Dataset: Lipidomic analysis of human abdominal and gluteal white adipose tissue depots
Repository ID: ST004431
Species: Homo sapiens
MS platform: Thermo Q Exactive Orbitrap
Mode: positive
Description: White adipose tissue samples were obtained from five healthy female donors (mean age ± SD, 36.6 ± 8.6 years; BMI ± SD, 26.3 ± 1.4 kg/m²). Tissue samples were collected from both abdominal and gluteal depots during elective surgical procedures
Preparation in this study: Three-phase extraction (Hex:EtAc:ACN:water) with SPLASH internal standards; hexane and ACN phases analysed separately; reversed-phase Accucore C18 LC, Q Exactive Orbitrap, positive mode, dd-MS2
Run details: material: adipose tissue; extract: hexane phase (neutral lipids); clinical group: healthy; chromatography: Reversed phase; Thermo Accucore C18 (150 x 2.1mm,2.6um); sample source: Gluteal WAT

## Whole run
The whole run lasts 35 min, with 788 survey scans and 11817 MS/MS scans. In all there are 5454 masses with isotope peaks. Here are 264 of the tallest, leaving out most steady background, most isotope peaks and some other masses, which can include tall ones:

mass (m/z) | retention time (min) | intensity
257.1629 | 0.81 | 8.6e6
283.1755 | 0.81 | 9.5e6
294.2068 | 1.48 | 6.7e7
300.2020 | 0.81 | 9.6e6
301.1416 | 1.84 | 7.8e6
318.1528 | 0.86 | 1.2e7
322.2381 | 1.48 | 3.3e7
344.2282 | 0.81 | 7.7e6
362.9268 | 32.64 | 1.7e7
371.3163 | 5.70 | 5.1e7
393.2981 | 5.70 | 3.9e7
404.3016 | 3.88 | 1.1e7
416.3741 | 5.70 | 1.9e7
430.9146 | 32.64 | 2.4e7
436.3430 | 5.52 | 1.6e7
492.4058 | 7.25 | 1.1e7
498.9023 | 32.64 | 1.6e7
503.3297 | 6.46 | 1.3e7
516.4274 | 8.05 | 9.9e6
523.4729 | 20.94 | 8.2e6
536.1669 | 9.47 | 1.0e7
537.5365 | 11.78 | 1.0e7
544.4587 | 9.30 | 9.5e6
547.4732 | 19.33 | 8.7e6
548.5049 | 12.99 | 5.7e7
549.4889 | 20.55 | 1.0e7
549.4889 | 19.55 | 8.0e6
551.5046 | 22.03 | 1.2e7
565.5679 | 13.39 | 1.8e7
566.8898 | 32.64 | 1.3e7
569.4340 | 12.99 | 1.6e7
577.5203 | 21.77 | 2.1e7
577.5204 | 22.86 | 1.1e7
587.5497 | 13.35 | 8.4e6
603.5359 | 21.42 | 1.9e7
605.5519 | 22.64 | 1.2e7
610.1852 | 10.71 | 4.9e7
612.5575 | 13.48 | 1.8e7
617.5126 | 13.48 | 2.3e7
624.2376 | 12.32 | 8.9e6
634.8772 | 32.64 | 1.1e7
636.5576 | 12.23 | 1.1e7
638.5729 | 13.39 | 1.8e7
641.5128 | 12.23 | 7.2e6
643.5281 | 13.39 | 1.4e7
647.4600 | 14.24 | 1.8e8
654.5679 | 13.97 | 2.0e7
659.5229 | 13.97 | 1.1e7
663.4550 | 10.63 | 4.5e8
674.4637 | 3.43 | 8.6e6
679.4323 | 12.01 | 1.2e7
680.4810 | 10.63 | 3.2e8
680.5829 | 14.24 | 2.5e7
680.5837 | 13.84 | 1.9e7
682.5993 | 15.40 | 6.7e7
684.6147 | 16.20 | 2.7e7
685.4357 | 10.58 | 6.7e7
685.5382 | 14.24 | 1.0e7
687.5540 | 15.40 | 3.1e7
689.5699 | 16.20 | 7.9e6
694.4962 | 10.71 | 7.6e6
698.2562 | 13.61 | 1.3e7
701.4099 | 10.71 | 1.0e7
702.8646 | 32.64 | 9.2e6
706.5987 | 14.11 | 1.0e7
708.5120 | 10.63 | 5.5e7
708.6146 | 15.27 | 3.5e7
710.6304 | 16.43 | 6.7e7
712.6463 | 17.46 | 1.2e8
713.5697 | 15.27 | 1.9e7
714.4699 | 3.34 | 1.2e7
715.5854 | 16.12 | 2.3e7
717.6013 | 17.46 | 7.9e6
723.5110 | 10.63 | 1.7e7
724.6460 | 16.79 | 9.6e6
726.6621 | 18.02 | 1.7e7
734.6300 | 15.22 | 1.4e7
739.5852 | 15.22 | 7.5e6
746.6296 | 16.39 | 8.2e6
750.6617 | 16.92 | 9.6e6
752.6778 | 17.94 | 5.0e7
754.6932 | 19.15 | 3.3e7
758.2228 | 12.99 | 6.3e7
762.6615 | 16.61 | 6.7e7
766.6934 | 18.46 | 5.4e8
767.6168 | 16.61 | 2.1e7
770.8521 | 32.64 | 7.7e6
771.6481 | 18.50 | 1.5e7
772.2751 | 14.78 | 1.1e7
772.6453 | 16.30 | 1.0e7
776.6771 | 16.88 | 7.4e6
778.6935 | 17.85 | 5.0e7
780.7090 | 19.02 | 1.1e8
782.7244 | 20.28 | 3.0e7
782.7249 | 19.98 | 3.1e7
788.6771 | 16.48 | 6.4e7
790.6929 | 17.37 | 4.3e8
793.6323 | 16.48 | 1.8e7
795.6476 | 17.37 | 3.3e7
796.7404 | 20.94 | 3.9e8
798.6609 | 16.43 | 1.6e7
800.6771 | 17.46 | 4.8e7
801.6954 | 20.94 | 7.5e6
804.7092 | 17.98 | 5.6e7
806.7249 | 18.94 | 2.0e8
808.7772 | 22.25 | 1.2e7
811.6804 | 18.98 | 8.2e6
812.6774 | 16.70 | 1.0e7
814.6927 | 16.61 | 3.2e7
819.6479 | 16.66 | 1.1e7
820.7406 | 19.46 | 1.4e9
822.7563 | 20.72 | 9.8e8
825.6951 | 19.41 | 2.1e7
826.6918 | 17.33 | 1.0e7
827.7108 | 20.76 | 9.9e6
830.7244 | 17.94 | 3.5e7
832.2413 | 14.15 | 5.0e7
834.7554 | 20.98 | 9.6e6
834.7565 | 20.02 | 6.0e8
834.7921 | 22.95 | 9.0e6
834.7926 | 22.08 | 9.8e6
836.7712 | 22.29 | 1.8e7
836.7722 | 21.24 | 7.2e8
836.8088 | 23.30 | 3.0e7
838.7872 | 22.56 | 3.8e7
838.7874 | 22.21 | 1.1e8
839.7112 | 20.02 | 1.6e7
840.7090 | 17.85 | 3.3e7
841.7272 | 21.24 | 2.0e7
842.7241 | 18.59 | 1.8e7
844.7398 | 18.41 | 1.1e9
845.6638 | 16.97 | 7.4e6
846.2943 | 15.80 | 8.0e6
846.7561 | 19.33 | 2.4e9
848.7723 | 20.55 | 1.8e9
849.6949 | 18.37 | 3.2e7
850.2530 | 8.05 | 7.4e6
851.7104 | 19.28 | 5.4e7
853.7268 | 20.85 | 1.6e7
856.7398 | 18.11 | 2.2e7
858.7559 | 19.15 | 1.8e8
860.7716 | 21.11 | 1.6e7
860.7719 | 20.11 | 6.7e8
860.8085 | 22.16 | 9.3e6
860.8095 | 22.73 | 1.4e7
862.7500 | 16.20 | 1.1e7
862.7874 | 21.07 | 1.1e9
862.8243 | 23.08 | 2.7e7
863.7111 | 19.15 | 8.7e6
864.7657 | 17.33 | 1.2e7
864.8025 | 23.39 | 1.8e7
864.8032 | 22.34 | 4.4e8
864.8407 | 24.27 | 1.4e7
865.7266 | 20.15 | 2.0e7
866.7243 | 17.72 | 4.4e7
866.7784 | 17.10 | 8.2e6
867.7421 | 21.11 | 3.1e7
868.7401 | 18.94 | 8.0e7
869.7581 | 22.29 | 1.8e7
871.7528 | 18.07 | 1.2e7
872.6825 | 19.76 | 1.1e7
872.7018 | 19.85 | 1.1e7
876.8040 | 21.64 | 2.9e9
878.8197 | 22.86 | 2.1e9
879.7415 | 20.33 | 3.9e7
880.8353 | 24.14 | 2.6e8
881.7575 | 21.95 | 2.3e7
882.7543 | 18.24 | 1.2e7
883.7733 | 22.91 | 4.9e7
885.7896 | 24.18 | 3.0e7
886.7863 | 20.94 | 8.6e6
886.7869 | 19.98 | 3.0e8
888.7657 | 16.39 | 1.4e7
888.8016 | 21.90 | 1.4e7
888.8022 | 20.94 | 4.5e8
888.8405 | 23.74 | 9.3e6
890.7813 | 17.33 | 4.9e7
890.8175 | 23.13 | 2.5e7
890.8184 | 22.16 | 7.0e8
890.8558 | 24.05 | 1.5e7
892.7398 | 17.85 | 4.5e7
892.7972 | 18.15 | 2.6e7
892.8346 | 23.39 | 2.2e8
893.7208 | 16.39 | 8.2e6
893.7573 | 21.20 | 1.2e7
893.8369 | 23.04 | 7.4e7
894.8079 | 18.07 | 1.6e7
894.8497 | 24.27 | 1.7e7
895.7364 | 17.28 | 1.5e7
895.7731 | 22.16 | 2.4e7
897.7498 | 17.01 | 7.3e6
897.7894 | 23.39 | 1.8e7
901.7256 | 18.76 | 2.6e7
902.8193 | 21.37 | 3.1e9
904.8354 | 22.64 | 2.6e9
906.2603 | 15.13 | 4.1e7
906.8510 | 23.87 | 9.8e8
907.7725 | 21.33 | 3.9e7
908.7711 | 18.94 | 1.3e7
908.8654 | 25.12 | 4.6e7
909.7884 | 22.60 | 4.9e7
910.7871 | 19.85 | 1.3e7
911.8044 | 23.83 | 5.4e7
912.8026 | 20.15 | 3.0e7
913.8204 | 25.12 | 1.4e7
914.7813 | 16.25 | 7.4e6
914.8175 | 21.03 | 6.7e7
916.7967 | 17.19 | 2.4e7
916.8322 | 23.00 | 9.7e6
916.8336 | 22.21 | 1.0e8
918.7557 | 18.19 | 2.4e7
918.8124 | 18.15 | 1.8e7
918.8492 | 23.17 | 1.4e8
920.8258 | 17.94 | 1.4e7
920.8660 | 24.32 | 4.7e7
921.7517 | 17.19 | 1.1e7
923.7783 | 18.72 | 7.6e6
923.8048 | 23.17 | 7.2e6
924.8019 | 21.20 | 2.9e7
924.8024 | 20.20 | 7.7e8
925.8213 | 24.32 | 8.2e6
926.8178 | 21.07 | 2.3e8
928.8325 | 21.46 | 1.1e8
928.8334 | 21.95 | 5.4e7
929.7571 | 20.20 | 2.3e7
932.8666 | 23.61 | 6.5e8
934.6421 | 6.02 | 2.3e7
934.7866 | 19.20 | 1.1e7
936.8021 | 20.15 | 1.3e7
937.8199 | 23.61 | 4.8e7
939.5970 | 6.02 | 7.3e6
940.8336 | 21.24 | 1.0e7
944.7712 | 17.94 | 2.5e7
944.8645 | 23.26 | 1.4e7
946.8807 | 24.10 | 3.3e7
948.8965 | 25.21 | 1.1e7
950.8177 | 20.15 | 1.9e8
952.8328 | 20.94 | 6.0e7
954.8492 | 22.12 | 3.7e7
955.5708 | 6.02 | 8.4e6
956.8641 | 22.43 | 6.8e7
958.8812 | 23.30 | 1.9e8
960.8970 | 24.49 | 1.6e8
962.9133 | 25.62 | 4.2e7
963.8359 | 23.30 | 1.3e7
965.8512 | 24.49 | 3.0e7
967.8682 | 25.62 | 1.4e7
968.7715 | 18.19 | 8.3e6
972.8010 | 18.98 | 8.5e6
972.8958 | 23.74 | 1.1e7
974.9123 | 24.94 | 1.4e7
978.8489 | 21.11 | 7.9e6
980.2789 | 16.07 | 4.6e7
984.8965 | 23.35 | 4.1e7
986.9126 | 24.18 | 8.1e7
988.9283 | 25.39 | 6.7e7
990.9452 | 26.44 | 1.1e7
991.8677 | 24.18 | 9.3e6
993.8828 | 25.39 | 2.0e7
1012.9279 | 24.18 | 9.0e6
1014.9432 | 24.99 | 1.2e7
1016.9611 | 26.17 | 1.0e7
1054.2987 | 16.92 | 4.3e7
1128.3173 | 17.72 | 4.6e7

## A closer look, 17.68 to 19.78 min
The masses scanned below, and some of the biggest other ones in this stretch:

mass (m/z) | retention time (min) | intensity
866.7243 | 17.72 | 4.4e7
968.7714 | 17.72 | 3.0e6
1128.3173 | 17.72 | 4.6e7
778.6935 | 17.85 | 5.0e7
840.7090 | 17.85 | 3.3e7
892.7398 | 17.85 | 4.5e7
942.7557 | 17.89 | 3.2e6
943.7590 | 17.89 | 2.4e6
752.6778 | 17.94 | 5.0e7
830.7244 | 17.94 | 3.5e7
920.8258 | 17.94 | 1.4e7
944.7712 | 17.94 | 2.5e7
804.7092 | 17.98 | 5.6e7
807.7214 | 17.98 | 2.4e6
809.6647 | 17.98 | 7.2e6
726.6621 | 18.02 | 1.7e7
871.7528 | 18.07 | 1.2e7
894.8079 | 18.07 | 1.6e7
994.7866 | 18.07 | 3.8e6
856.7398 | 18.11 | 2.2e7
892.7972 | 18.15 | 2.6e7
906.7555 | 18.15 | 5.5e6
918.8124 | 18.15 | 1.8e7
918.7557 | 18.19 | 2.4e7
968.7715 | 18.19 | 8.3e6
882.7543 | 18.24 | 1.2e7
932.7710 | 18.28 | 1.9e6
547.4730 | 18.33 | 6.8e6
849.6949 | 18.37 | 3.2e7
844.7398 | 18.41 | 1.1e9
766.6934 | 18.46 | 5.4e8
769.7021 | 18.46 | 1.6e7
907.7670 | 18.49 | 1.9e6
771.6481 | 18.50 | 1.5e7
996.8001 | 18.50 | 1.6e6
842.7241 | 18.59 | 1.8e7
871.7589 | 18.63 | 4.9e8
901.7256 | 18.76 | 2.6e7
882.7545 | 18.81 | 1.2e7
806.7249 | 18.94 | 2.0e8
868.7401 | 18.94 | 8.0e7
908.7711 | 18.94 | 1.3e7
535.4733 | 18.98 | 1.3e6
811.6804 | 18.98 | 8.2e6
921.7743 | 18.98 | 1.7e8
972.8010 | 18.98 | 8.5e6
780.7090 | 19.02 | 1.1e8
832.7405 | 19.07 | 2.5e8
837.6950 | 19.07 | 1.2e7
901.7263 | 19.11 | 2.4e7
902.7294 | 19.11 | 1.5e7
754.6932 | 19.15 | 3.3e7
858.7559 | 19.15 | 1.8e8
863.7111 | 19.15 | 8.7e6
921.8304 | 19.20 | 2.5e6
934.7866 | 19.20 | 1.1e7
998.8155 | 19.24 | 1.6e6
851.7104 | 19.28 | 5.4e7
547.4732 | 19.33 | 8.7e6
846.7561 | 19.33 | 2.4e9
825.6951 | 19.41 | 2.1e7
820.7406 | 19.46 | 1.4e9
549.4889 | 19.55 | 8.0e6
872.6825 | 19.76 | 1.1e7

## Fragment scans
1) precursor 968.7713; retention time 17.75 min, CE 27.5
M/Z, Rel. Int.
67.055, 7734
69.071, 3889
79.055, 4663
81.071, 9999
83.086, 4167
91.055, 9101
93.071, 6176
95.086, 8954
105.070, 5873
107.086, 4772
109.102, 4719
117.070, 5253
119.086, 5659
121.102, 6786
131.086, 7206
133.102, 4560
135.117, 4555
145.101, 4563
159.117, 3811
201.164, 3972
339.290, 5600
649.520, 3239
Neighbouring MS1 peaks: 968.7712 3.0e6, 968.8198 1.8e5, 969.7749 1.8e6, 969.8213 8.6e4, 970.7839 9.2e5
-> Ion C63H102NO6+, likely [M+NH4]+ of C63H98O6; structure open. (p = 0.98).
Assigned peaks: 67.055 C5H7+; 69.071 C5H9+; 79.055 C6H7+; 81.071 C6H9+; 83.086 C6H11+; 91.055 C7H7+; 93.071 C7H9+; 95.086 C7H11+; 105.070 C8H9+; 107.086 C8H11+; 109.102 C8H13+; 117.070 C9H9+; 119.086 C9H11+; 131.086 C10H11+; 133.102 C10H13+; 145.101 C11H13+; 159.117 C12H15+; 201.164 C15H21+; 339.290 C21H39O3+; 649.520 C43H69O4+

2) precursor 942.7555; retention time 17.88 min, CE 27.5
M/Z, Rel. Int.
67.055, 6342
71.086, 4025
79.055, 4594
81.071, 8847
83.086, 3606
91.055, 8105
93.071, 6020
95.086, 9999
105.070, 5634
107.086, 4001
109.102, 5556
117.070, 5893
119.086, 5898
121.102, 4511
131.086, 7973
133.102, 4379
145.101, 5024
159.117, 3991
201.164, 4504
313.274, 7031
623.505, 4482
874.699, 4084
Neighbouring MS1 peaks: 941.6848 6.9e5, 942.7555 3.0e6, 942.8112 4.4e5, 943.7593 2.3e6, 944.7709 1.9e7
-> The ion is C61H100NO6+. (p = 1.00). Class: Glycerolipids.
Assigned peaks: 67.055 C5H7+; 71.086 C5H11+; 79.055 C6H7+; 81.071 C6H9+; 83.086 C6H11+; 91.055 C7H7+; 93.071 C7H9+; 95.086 C7H11+; 105.070 C8H9+; 107.086 C8H11+; 109.102 C8H13+; 117.070 C9H9+; 119.086 C9H11+; 131.086 C10H11+; 133.102 C10H13+; 145.101 C11H13+; 159.117 C12H15+; 201.164 C15H21+; 313.274 C19H37O3+; 623.505 C41H67O4+; 874.699 C56H92NO6+

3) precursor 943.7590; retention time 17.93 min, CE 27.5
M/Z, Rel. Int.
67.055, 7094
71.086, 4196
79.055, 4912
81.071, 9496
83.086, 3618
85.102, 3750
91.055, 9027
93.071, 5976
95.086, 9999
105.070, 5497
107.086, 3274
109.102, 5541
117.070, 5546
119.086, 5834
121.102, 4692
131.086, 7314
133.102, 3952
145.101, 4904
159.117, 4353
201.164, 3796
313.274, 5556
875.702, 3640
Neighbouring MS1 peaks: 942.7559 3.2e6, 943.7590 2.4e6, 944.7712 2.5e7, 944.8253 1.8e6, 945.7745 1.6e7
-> The ion is C61H100NO6+. (p = 0.98) Class: Glycerolipids. What was isolated is the M+1 isotope of that ion.

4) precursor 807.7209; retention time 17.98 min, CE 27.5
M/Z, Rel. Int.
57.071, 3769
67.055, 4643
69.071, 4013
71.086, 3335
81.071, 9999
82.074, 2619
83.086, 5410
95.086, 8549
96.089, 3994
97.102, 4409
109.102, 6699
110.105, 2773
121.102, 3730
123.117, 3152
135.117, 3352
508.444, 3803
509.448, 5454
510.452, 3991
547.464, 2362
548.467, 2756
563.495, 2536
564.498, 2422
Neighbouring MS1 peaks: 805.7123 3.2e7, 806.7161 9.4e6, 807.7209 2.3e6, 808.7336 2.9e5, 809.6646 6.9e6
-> The ion is C49H95N2O6+. Another ion of the same compound would help confirm this. (p = 0.96).
Assigned peaks: 57.071 C4H9+; 67.055 C5H7+; 69.071 C5H9+; 71.086 C5H11+; 81.071 C6H9+; 83.086 C6H11+; 95.086 C7H11+; 97.102 C7H13+; 109.102 C8H13+; 563.495 C35H65NO4+•

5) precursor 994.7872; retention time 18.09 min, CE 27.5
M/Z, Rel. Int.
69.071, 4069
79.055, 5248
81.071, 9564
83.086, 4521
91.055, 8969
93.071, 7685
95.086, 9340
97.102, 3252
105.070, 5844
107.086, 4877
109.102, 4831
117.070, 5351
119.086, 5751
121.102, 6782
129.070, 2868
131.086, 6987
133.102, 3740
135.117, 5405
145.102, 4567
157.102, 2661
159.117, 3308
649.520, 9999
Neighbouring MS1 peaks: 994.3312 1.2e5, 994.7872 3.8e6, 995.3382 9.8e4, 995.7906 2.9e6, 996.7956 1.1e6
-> [M+NH4]+ of TG 62:13, C65H100O6 (rule-based lipid annotation).
Assigned peaks: 69.071 C5H9+; 79.055 C6H7+; 81.071 C6H9+; 83.086 C6H11+; 91.055 C7H7+; 93.071 C7H9+; 95.086 C7H11+; 97.102 C7H13+; 105.070 C8H9+; 107.086 C8H11+; 109.102 C8H13+; 117.070 C9H9+; 119.086 C9H11+; 129.070 C10H9+; 131.086 C10H11+; 133.102 C10H13+; 145.102 C11H13+; 157.102 C12H13+; 159.117 C12H15+; 649.520 C43H69O4+

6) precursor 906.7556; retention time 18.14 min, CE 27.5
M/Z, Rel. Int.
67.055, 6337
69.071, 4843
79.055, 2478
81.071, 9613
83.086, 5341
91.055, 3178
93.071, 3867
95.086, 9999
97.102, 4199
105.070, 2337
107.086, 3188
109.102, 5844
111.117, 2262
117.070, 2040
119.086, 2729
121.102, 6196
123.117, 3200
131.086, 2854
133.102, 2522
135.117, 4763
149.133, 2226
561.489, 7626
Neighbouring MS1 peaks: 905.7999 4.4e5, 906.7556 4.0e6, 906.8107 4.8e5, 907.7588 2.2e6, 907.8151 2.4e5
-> Ion formula probably C58H100NO6+.
Assigned peaks: 67.055 C5H7+; 69.071 C5H9+; 79.055 C6H7+; 81.071 C6H9+; 83.086 C6H11+; 91.055 C7H7+; 93.071 C7H9+; 95.086 C7H11+; 97.102 C7H13+; 105.070 C8H9+; 107.086 C8H11+; 109.102 C8H13+; 111.117 C8H15+; 117.070 C9H9+; 119.086 C9H11+; 131.086 C10H11+; 133.102 C10H13+; 561.489 C36H65O4+

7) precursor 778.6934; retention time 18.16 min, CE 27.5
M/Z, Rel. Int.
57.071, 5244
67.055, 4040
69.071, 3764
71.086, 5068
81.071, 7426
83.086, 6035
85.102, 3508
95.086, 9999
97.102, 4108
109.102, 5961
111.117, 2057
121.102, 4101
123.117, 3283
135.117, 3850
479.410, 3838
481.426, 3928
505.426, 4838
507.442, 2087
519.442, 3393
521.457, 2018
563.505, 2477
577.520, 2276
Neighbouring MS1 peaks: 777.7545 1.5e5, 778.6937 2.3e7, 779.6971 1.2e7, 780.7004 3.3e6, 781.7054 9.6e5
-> Lipid: TG 45:2 (C48H88O6, [M+NH4]+). Only the total of carbons and double bonds is known.
Assigned peaks: 57.071 C4H9+; 67.055 C5H7+; 69.071 C5H9+; 71.086 C5H11+; 81.071 C6H9+; 83.086 C6H11+; 85.102 C6H13+; 95.086 C7H11+; 97.102 C7H13+; 109.102 C8H13+; 111.117 C8H15+; 479.410 C30H55O4+; 481.426 C30H57O4+; 505.426 C32H57O4+; 507.442 C32H59O4+; 519.442 C33H59O4+; 521.457 C33H61O4+; 563.505 C36H67O4+; 577.520 C37H69O4+

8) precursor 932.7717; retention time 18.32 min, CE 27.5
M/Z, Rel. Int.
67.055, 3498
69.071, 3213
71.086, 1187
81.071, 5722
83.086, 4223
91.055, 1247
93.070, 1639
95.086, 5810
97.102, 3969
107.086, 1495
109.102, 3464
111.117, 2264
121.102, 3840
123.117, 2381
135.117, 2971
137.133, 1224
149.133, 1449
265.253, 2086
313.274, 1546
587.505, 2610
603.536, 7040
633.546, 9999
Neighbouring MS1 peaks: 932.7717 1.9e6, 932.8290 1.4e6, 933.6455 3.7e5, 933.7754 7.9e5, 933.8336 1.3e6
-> Lipid: TG 57:9 (C60H98O6, [M+NH4]+). Only the total of carbons and double bonds is known.
Assigned peaks: 67.055 C5H7+; 69.071 C5H9+; 71.086 C5H11+; 81.071 C6H9+; 83.086 C6H11+; 91.055 C7H7+; 93.070 C7H9+; 95.086 C7H11+; 97.102 C7H13+; 107.086 C8H11+; 109.102 C8H13+; 111.117 C8H15+; 137.133 C10H17+; 265.253 C18H33O+; 313.274 C19H37O3+; 587.505 C38H67O4+; 603.536 C39H71O4+; 633.546 C40H73O5+

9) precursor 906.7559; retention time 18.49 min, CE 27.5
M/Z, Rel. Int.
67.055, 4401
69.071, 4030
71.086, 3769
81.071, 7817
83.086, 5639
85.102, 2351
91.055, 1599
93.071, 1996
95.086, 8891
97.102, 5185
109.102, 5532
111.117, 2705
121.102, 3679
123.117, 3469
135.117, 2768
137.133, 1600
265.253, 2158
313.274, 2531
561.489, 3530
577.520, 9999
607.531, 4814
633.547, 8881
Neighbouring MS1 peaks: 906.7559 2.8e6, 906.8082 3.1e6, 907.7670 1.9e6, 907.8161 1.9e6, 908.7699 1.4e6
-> Ion formula probably C58H100NO6+.
Assigned peaks: 67.055 C5H7+; 69.071 C5H9+; 71.086 C5H11+; 81.071 C6H9+; 83.086 C6H11+; 85.102 C6H13+; 91.055 C7H7+; 93.071 C7H9+; 95.086 C7H11+; 97.102 C7H13+; 109.102 C8H13+; 111.117 C8H15+; 137.133 C10H17+; 265.253 C18H33O+; 313.274 C19H37O3+; 561.489 C36H65O4+; 577.520 C37H69O4+; 607.531 C38H71O5+; 633.547 C40H73O5+

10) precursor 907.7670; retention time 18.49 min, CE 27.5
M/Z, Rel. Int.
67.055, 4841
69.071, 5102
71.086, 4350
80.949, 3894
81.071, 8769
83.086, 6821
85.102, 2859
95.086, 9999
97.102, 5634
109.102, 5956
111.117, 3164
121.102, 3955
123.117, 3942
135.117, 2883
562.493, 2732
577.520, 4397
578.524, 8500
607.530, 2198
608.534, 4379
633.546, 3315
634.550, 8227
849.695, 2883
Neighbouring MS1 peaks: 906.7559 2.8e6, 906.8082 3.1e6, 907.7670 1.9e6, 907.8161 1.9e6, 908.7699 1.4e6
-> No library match. No formula scored well. Low-mass fragments fit 111.117 C8H15+, 109.102 C8H13+, 97.102 C7H13+, 95.086 C7H11+, 85.102 C6H13+, 83.086 C6H11+, 81.071 C6H9+, 71.086 C5H11+, 69.071 C5H9+, 67.055 C5H7+. The spectrum may be mixed.

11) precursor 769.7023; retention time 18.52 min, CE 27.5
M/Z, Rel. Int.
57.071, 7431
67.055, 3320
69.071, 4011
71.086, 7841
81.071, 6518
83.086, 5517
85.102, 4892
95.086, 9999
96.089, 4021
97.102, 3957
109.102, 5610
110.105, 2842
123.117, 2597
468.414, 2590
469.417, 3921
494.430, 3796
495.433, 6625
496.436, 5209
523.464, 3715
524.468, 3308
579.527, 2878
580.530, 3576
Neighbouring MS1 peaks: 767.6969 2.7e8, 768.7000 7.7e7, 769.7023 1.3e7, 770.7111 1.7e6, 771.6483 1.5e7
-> The ion is C46H93N2O6+. Another ion of the same compound would help confirm this. (p = 0.92).
Assigned peaks: 57.071 C4H9+; 67.055 C5H7+; 69.071 C5H9+; 71.086 C5H11+; 81.071 C6H9+; 83.086 C6H11+; 85.102 C6H13+; 95.086 C7H11+; 97.102 C7H13+; 109.102 C8H13+; 524.468 C32H62NO4+

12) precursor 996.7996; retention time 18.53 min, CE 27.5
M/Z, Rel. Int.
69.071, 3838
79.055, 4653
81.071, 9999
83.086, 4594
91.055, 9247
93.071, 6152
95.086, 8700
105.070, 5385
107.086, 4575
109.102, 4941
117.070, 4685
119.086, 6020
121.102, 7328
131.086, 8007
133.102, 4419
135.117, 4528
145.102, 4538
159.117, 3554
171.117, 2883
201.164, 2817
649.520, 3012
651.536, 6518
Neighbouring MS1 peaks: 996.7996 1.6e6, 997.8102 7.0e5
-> [M+NH4]+ of TG 62:12, C65H102O6 (rule-based lipid annotation). Sum composition; the individual chains are not resolved.
Assigned peaks: 69.071 C5H9+; 79.055 C6H7+; 81.071 C6H9+; 83.086 C6H11+; 91.055 C7H7+; 93.071 C7H9+; 95.086 C7H11+; 105.070 C8H9+; 107.086 C8H11+; 109.102 C8H13+; 117.070 C9H9+; 119.086 C9H11+; 131.086 C10H11+; 133.102 C10H13+; 145.102 C11H13+; 159.117 C12H15+; 171.117 C13H15+; 201.164 C15H21+; 649.520 C43H69O4+; 651.536 C43H71O4+

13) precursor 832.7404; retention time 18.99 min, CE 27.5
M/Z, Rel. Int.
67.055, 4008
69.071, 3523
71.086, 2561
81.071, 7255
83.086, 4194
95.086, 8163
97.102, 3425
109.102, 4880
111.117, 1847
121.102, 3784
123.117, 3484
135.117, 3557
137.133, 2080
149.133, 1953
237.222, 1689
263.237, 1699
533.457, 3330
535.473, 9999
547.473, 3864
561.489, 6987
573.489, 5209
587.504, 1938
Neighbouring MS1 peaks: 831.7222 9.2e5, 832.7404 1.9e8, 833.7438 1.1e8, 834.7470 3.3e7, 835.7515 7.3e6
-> [M+NH4]+ of TG 49:3, C52H94O6 (rule-based lipid annotation). Sum composition; the individual chains are not resolved.
Assigned peaks: 67.055 C5H7+; 69.071 C5H9+; 71.086 C5H11+; 81.071 C6H9+; 83.086 C6H11+; 95.086 C7H11+; 97.102 C7H13+; 109.102 C8H13+; 111.117 C8H15+; 137.133 C10H17+; 237.222 C16H29O+; 263.237 C18H31O+; 533.457 C34H61O4+; 535.473 C34H63O4+; 547.473 C35H63O4+; 561.489 C36H65O4+; 573.489 C37H65O4+; 587.504 C38H67O4+

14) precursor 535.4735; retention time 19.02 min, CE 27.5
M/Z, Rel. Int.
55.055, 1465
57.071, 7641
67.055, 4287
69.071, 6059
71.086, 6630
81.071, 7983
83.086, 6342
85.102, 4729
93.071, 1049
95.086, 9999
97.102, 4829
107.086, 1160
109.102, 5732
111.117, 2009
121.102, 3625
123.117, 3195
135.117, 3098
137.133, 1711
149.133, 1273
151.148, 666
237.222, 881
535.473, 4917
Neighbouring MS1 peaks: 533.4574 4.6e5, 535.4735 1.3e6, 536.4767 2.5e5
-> Elutes with scan 13, which has this ion among its fragments, so it may be a piece formed before the scan. From this scan alone: The ion is C34H63O4+. (p = 1.00). Class: Glycerolipids.
Assigned peaks: 55.055 C4H7+; 57.071 C4H9+; 67.055 C5H7+; 69.071 C5H9+; 71.086 C5H11+; 81.071 C6H9+; 83.086 C6H11+; 85.102 C6H13+; 93.071 C7H9+; 95.086 C7H11+; 97.102 C7H13+; 107.086 C8H11+; 109.102 C8H13+; 111.117 C8H15+; 137.133 C10H17+; 151.148 C11H19+; 237.222 C16H29O+; 535.473 C34H63O4+ (precursor)

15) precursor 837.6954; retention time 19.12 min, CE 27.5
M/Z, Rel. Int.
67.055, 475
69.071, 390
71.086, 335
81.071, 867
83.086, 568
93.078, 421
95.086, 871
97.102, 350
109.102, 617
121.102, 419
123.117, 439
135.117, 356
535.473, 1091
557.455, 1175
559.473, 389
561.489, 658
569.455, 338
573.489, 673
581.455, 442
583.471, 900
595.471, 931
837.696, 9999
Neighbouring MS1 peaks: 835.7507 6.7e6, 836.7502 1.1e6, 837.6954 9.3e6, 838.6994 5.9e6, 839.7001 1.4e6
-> Comes out with scan 13, and the two masses fit one molecule, C52H94O6, as [M+NH4]+ there and [M+Na]+ here. The ion is then C52H94NaO6+.
Assigned peaks: 67.055 C5H7+; 69.071 C5H9+; 71.086 C5H11+; 81.071 C6H9+; 83.086 C6H11+; 95.086 C7H11+; 97.102 C7H13+; 109.102 C8H13+; 557.455 C34H62NaO4+; 569.455 C35H62NaO4+; 581.455 C36H62NaO4+; 583.471 C36H64NaO4+; 595.471 C37H64NaO4+; 837.696 C52H94NaO6+ (precursor)

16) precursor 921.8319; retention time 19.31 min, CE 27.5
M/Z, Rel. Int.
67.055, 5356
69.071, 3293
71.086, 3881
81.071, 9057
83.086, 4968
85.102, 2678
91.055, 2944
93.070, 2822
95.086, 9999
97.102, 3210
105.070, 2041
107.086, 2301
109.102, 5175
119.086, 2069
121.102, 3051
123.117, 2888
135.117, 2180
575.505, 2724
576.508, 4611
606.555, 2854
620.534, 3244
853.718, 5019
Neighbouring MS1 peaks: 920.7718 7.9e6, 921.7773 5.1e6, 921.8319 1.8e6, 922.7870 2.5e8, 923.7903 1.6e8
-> Ion formula probably C57H110NO7+. The spectrum may be mixed.

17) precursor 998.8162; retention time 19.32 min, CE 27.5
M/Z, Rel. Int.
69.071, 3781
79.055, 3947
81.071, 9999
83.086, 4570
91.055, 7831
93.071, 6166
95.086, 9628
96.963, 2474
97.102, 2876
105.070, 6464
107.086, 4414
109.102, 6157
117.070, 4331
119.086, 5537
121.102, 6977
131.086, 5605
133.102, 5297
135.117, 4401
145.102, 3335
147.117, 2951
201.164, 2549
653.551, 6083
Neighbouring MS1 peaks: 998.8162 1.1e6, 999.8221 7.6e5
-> [M+NH4]+ of TG 62:11, C65H104O6 (rule-based lipid annotation). Only the total of carbons and double bonds is known.
Assigned peaks: 69.071 C5H9+; 79.055 C6H7+; 81.071 C6H9+; 83.086 C6H11+; 91.055 C7H7+; 93.071 C7H9+; 95.086 C7H11+; 97.102 C7H13+; 105.070 C8H9+; 107.086 C8H11+; 109.102 C8H13+; 117.070 C9H9+; 119.086 C9H11+; 131.086 C10H11+; 133.102 C10H13+; 145.102 C11H13+; 147.117 C11H15+; 201.164 C15H21+

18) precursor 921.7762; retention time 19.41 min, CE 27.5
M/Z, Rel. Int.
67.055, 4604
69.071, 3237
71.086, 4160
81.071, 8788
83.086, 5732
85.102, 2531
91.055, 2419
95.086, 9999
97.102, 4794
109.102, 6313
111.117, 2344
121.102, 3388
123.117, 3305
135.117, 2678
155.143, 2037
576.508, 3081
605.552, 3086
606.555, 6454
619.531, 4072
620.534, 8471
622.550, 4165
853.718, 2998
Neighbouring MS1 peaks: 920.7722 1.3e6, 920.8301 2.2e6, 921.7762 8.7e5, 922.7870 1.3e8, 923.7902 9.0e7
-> The ion is C59H102NO6+. What was isolated is the M+1 isotope of that ion. (p = 0.96) The spectrum may be mixed.

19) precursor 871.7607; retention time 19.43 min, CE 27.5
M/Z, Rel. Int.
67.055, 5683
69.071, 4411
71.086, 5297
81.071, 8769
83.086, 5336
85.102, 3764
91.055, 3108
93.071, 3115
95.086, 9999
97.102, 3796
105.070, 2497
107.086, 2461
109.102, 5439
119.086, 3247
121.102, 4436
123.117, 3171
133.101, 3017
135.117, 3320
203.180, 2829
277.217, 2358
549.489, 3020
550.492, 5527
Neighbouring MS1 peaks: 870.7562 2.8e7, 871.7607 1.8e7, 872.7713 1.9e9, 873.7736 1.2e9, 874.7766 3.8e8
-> Ion formula probably C55H100NO6+.

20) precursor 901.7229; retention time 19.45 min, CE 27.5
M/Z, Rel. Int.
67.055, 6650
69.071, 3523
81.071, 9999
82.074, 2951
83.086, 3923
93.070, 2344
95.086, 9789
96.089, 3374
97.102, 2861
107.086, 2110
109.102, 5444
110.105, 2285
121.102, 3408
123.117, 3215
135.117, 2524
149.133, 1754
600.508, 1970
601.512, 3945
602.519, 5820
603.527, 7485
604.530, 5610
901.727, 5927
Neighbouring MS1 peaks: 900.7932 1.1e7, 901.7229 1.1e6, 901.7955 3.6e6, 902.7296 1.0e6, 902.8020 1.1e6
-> Ion formula probably C57H98NaO6+. The spectrum may be mixed.
Assigned peaks: 67.055 C5H7+; 69.071 C5H9+; 81.071 C6H9+; 83.086 C6H11+; 93.070 C7H9+; 95.086 C7H11+; 97.102 C7H13+; 107.086 C8H11+; 109.102 C8H13+; 901.727 C57H98NaO6+ (precursor)

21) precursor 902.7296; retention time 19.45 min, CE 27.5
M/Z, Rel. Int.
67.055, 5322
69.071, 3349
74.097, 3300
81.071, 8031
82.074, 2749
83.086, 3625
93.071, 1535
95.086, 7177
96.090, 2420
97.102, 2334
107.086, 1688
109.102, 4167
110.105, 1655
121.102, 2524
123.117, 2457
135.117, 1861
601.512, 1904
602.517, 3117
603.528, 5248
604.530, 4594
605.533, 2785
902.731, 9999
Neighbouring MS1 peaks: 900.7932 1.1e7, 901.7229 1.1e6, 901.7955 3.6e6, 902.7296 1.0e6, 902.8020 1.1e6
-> Ion formula probably C57H98NaO6+. The spectrum may be mixed.

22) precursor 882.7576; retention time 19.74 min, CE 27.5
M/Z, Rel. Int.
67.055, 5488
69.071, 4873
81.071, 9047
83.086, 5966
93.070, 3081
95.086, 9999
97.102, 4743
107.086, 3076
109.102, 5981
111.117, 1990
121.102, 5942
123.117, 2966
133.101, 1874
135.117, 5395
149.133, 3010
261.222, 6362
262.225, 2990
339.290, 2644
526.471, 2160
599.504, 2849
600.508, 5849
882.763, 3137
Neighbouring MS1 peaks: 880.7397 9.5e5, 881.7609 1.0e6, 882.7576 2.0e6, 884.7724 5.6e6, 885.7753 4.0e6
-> Ion formula probably C54H101NNaO6+. Another ion of the same compound would help confirm this. (p = 0.84).
Assigned peaks: 67.055 C5H7+; 69.071 C5H9+; 81.071 C6H9+; 83.086 C6H11+; 93.070 C7H9+; 95.086 C7H11+; 97.102 C7H13+; 107.086 C8H11+; 109.102 C8H13+; 111.117 C8H15+; 133.101 C10H13+; 261.222 C18H29O+; 882.763 C54H101NNaO6+ (precursor)

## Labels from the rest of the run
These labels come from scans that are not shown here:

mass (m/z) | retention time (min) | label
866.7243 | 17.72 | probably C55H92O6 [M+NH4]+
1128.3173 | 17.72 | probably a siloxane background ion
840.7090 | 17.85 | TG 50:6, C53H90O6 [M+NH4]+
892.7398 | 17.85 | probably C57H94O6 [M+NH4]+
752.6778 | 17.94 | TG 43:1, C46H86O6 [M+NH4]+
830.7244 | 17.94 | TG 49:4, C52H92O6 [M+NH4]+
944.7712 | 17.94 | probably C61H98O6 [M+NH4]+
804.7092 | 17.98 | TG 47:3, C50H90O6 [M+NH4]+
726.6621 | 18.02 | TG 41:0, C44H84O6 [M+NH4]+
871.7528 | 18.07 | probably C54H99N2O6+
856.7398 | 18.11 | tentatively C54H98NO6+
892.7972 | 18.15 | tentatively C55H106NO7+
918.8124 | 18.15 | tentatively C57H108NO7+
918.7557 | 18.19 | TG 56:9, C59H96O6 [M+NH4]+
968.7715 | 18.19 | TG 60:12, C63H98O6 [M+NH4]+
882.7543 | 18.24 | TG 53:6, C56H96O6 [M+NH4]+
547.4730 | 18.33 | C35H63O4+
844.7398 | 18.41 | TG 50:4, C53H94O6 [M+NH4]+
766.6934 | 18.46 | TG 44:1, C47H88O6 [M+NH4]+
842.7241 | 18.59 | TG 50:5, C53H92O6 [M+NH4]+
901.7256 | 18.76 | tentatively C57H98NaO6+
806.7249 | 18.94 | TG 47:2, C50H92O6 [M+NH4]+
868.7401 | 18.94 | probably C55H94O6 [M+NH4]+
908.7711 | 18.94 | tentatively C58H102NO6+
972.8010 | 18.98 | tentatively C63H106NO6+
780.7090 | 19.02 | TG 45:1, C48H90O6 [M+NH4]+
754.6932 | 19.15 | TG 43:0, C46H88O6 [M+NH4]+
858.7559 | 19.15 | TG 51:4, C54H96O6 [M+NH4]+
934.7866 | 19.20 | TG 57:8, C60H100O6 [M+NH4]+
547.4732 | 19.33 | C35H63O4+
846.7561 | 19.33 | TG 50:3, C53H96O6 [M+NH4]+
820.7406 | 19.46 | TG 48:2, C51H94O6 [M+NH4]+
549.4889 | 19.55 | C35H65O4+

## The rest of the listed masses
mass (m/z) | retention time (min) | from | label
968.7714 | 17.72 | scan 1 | probably C63H98O6 [M+NH4]+
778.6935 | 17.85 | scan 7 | TG 45:2, C48H88O6 [M+NH4]+
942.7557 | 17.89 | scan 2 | C61H100NO6+
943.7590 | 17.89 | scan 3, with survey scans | probably an isotope peak of 942.7557
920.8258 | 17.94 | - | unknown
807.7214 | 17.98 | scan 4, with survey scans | probably an isotope peak of 804.7092, and not the ion that its scan alone suggests
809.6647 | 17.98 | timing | probably [M+Na]+ of the molecule that gives 804.7092 (TG 47:3)
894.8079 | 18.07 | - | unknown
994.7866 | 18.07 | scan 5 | TG 62:13, C65H100O6 [M+NH4]+
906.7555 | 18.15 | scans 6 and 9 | tentatively C58H100NO6+
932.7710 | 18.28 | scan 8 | TG 57:9, C60H98O6 [M+NH4]+
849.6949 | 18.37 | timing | probably [M+Na]+ of the molecule that gives 844.7398 (TG 50:4)
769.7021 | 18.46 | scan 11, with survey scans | probably an isotope peak of 766.6934, and not the ion that its scan alone suggests
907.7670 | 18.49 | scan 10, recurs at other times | unknown (perhaps background, or a peak's tail)
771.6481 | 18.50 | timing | probably [M+Na]+ of the molecule that gives 766.6934 (TG 44:1)
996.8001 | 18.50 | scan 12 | TG 62:12, C65H102O6 [M+NH4]+
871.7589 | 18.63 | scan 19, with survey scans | probably an isotope peak of 870.7555
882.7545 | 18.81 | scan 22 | tentatively C54H101NNaO6+
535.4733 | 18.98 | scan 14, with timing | C34H63O4+, probably an in-source fragment of the molecule that gives 832.7405 (TG 49:3)
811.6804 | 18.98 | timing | probably [M+Na]+ of the molecule that gives 806.7249 (TG 47:2)
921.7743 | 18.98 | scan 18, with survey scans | probably an isotope peak of 920.7710
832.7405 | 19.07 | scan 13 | TG 49:3, C52H94O6 [M+NH4]+
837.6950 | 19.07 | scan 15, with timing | probably [M+Na]+ of the molecule that gives 832.7405 (TG 49:3)
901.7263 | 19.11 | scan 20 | tentatively C57H98NaO6+ (the spectrum may be mixed)
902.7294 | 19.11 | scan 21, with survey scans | probably an isotope peak of 901.7263
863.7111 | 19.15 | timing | probably [M+Na]+ of the molecule that gives 858.7559 (TG 51:4)
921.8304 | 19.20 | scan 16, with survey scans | probably an isotope peak of 920.8258
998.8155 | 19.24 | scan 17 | TG 62:11, C65H104O6 [M+NH4]+
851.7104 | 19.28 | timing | probably [M+Na]+ of the molecule that gives 846.7561 (TG 50:3)
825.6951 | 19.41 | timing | probably [M+Na]+ of the molecule that gives 820.7406 (TG 48:2)
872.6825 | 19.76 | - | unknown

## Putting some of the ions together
- At 17.98 min, 2 masses probably come from one molecule, TG 47:3 (C50H90O6): 804.7092 [M+NH4]+ and 809.6647 [M+Na]+.
- At 18.41 min, 2 masses probably come from one molecule, TG 50:4 (C53H94O6): 844.7398 [M+NH4]+ and 849.6949 [M+Na]+.
- At 18.46 min, 2 masses probably come from one molecule, TG 44:1 (C47H88O6): 766.6934 [M+NH4]+ and 771.6481 [M+Na]+.
- At 18.94 min, 2 masses probably come from one molecule, TG 47:2 (C50H92O6): 806.7249 [M+NH4]+ and 811.6804 [M+Na]+.
- At 19.07 min, 3 masses probably come from one molecule, TG 49:3 (C52H94O6): 832.7405 [M+NH4]+, 837.6950 [M+Na]+ and 535.4733 fragment.
- At 19.15 min, 2 masses probably come from one molecule, TG 51:4 (C54H96O6): 858.7559 [M+NH4]+ and 863.7111 [M+Na]+.
- At 19.33 min, 2 masses probably come from one molecule, TG 50:3 (C53H96O6): 846.7561 [M+NH4]+ and 851.7104 [M+Na]+.
- At 19.46 min, 2 masses probably come from one molecule, TG 48:2 (C51H94O6): 820.7406 [M+NH4]+ and 825.6951 [M+Na]+.